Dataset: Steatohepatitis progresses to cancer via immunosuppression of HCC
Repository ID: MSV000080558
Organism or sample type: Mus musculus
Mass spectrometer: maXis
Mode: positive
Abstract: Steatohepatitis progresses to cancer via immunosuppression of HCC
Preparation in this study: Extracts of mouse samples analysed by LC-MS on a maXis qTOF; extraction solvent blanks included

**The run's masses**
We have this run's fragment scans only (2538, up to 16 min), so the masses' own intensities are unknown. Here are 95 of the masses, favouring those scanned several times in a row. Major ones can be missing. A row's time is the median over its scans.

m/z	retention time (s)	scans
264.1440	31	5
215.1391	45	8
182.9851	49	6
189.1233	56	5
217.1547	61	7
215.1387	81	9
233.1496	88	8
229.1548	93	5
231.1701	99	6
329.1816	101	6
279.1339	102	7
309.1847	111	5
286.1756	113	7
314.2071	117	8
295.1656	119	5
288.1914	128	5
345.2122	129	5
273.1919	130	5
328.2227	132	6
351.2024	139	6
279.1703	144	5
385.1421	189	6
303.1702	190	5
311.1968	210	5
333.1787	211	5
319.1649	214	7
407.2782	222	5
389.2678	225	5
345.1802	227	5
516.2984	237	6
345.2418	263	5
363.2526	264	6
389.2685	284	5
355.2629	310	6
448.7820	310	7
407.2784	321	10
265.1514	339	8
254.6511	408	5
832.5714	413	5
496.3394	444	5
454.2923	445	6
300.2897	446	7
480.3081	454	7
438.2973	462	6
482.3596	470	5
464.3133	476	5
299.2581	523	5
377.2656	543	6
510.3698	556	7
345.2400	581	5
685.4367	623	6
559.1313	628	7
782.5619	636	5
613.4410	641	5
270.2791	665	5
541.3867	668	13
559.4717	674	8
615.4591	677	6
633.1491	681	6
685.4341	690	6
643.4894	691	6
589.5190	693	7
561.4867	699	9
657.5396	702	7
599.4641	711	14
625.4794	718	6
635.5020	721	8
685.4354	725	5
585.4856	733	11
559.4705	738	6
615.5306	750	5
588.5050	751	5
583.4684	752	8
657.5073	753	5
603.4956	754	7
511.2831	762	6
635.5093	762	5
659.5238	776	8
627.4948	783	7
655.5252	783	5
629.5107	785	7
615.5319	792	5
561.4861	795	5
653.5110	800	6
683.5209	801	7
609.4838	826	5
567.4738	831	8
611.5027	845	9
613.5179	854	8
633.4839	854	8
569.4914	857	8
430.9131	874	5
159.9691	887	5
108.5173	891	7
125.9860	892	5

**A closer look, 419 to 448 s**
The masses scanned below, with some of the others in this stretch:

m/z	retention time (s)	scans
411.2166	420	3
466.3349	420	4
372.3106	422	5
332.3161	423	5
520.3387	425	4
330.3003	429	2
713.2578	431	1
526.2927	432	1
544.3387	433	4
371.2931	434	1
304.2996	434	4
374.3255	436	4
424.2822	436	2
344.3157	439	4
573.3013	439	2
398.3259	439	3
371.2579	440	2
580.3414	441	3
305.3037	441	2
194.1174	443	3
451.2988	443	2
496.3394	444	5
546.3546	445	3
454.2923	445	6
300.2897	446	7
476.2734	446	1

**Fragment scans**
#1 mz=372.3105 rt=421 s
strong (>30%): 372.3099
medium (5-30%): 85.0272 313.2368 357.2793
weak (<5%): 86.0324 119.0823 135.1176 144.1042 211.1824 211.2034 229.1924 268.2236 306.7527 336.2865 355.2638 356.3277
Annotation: Composition C21H42NO4+; not identified further. Estimated probability 0.97.

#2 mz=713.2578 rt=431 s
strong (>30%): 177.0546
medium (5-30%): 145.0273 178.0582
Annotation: Likely formula C40H40O12 ([M+H]+, ion C40H41O12+). Estimated probability 0.81.
Candidates, with the chance of each: 15% COc1cc(C=CC(=O)OCCCc2ccc(OC)c3c2C(COC(=O)C=Cc2ccc(O)c(OC)c2)C(c2ccc(O)c(OC)c2)O3)ccc1O as [M+H]+ | 13% Boehmenan, COc1cc(C=CC(=O)OCCCc2cc(OC)c3c(c2)C(COC(=O)C=Cc2ccc(O)c(OC)c2)C(c2ccc(O)c(OC)c2)O3)ccc1O as [M+H]+ | 4% Erythro-carolignan E, COc1cc(C=CC(=O)OCCCc2ccc(OC(COC(=O)C=Cc3ccc(O)c(OC)c3)C(O)c3ccc(O)c(OC)c3)c(OC)c2)ccc1O as [M+H-H2O]+ | 68% none of these

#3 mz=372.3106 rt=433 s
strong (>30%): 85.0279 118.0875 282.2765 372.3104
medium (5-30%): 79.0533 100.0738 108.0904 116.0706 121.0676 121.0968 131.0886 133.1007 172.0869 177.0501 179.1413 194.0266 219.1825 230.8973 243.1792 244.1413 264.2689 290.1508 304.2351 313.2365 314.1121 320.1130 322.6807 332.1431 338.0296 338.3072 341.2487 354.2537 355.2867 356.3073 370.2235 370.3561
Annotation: Neutral losses: C3H9N to 313.2365. Ion formula probably C21H42NO4+.

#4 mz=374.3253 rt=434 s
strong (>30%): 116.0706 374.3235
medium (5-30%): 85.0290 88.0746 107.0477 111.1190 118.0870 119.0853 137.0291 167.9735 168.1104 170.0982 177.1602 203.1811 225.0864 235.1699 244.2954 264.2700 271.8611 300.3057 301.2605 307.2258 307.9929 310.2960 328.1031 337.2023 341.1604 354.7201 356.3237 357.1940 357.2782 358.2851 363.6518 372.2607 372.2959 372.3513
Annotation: By mass alone: 119.0853 C9H11+, 116.0706 C5H10NO2+. No formula scored well. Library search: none.

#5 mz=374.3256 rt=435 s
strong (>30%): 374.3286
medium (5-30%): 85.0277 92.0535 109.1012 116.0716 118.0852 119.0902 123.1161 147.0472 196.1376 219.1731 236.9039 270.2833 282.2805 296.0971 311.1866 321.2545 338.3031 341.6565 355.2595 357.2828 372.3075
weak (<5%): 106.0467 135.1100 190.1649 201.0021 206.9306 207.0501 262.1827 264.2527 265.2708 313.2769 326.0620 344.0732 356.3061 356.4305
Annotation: Neutral losses: 2 H2O to 338.3031. By mass alone: 123.1161 C9H15+, 109.1012 C8H13+, 85.0277 C4H5O2+. No formula scored well. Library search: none.

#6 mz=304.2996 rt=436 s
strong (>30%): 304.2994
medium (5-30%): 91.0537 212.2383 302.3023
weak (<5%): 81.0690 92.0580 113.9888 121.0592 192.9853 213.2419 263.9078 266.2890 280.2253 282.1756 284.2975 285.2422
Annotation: Composition C21H38N+; not identified further. A better scan would help confirm this.

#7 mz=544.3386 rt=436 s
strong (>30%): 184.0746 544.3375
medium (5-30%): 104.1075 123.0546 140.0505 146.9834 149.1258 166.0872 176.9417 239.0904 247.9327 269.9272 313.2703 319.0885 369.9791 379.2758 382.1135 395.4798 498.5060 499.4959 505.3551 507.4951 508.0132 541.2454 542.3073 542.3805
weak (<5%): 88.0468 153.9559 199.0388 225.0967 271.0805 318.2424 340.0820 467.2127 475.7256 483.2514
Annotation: Fragments: 318.2424 C20H32NO2+, 199.0388 C12H7O3+, 146.9834 C4H4O4P+, 104.1075 C5H14NO+. A weak lead: LPC 20:4, C28H50NO7P, [M+H]+. Estimated probability 0.58.

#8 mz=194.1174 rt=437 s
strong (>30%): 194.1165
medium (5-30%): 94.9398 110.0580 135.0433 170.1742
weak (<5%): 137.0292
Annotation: Neutral losses: C3H9N to 135.0433. Composition C11H16NO2+; not identified further.

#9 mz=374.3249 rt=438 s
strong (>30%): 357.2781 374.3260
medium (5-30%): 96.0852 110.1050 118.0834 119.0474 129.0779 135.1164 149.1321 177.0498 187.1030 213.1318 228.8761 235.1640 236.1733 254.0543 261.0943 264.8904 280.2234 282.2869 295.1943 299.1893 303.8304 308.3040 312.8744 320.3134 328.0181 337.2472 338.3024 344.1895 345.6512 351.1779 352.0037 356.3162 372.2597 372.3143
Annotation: Neutral losses: 2 H2O to 338.3024. By mass alone: 149.1321 C11H17+, 135.1164 C10H15+. No formula scored well. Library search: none.

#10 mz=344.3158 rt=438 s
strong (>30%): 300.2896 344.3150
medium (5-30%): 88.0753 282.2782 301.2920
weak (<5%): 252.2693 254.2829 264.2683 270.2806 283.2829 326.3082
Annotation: Likely formula C20H41NO3 ([M+H]+, ion C20H42NO3+). Estimated probability 0.73.
Candidates for C20H41NO3 [M+H]+, with the chance of each: 10% 4-(hydroxymethyl)-2-methyl-6-tetradecyl-1,3-oxazinan-5-ol, CCCCCCCCCCCCCCC1OC(C)NC(CO)C1O | 90% none of these

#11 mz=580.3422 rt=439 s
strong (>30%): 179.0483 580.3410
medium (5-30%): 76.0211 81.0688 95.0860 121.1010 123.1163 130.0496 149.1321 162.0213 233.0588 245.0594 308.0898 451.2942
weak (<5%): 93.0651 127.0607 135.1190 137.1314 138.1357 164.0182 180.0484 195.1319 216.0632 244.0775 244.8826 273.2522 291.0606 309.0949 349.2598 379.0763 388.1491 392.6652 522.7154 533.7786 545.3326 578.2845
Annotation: Tentatively CC(C)=CCCC(C)=CCCC(C)=CCCC(C)=CCSCC(NC(=O)CCC(N)C(=O)O)C(=O)NCC(=O)O or a related isomer (C30H49N3O6S, [M+H]+). Estimated probability 0.62.

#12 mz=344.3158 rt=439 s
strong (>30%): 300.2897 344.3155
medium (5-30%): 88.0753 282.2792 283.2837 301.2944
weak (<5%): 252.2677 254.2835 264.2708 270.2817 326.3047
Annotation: Fragment formulas: 300.2897 C18H38NO2+, 282.2792 C18H36NO+, 252.2677 C17H34N+, 88.0753 C4H10NO+. Likely formula C20H41NO3 ([M+H]+, ion C20H42NO3+). Estimated probability 0.74.
Candidates for C20H41NO3 [M+H]+, with the chance of each: 10% 4-(hydroxymethyl)-2-methyl-6-tetradecyl-1,3-oxazinan-5-ol, CCCCCCCCCCCCCCC1OC(C)NC(CO)C1O | 90% none of these

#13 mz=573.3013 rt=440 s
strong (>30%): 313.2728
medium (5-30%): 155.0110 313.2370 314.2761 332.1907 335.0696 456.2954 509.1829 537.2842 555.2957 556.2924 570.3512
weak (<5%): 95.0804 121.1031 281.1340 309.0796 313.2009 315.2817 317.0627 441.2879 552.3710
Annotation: A weak lead: LPI 16:0, C25H49O12P, [M+H]+. A better scan would help confirm this. Estimated probability 0.51.

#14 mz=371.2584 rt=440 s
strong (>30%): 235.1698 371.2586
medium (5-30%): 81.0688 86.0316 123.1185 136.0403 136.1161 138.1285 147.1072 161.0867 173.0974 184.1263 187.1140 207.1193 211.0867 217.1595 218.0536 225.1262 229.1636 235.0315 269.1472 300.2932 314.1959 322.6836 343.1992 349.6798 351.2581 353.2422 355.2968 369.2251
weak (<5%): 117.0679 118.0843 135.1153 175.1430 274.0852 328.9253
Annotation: Composition C24H35O3+; not identified further. A better scan would help confirm this.

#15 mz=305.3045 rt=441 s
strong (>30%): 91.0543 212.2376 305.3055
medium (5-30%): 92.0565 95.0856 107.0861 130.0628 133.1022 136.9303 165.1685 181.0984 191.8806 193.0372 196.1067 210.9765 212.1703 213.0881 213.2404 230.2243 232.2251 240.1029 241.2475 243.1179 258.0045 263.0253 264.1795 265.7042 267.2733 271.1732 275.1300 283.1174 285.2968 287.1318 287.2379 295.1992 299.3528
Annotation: By mass alone: 95.0856 C7H11+, 91.0543 C7H7+. Possible markers: 91.0543 (benzyl or tropylium). No formula scored well. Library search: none.

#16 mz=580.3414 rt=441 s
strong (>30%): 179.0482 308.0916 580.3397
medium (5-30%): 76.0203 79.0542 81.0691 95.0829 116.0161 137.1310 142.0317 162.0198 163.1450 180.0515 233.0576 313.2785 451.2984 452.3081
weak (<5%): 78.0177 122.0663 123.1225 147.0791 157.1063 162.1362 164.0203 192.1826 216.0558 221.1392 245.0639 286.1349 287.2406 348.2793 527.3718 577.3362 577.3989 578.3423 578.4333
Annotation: Neutral losses: C5H7NO3 to 451.2984. Fragments: 451.2984 C25H43N2O3S+, 308.0916 C18H14NO4+, 81.0691 C6H9+. Likely formula C30H49N3O6S ([M+H]+, ion C30H50N3O6S+). Estimated probability 0.75.
Candidates for C30H49N3O6S [M+H]+, with the chance of each: 38% CC(C)=CCCC(C)=CCCC(C)=CCCC(C)=CCNC(CCC(=O)NC(CS)C(=O)NCC(=O)O)C(=O)O | 20% CC(C)=CCCC(C)=CCCC(C)=CCCC(C)=CCSCC(NC(=O)CCC(N)C(=O)O)C(=O)NCC(=O)O | 42% none of these

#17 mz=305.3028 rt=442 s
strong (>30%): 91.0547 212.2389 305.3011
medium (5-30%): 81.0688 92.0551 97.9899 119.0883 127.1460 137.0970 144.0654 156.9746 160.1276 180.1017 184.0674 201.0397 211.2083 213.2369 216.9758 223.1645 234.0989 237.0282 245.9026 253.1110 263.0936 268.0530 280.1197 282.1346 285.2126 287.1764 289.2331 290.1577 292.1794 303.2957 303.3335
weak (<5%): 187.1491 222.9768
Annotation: Composition C21H38N+; not identified further. What was isolated is the M+1 isotope of that ion.

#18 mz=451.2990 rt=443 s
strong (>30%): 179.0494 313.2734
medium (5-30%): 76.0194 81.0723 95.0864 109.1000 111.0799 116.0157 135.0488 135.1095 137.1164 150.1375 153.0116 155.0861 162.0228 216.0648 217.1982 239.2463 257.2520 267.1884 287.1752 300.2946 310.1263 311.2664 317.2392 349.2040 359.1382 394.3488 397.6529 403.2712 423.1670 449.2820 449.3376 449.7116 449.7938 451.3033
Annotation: Ion formula probably C25H43N2O3S+. A better scan would help confirm this. Estimated probability 0.75.
Candidates for C25H42N2O3S [M+H]+, with the chance of each: 27% S-[(2E,6E,10E)-geranylgeranyl]-cysteinylglycine, CC(C)=CCCC(C)=CCCC(C)=CCCC(C)=CCSCC(N)C(=O)NCC(=O)O | 73% none of these

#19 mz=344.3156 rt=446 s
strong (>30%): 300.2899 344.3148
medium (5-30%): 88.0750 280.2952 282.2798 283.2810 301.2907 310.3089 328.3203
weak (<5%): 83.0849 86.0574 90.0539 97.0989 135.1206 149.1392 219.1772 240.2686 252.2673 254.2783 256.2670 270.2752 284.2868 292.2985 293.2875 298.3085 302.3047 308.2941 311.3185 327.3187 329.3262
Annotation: Composition C20H42NO3+; not identified further.

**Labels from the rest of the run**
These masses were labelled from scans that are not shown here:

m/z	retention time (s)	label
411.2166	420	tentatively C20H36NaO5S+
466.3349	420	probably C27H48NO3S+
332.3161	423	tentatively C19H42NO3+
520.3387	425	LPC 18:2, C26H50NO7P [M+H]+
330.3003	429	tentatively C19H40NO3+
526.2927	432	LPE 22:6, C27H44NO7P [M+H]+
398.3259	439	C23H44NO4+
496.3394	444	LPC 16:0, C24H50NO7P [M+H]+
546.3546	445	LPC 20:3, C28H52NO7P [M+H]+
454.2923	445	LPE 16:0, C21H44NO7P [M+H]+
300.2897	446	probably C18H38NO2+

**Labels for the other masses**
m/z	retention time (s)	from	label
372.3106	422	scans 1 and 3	C21H42NO4+
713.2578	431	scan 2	probably C40H40O12 [M+H]+
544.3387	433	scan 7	tentatively LPC 20:4, C28H50NO7P [M+H]+
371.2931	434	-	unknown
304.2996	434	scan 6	probably C21H38N+
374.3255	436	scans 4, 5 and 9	unknown
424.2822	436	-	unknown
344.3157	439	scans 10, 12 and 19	probably C20H41NO3 [M+H]+
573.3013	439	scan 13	tentatively LPI 16:0, C25H49O12P [M+H]+
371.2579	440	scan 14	probably C24H35O3+
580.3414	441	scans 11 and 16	tentatively CC(C)=CCCC(C)=CCCC(C)=CCCC(C)=CCSCC(NC(=O)CCC(N)C(=O)O)C(=O)NCC(=O)O or an isomer, C30H49N3O6S [M+H]+
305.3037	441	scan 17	perhaps an isotope peak of C21H38N+
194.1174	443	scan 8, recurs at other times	probably C11H16NO2+ (perhaps background, or a peak's tail)
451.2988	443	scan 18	tentatively C25H43N2O3S+
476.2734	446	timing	probably [M+Na]+ of the molecule that gives 454.2923 (LPE 16:0)

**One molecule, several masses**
- At 445 s, 2 masses probably come from one molecule, LPE 16:0 (C21H44NO7P): 454.2923 [M+H]+ and 476.2734 [M+Na]+.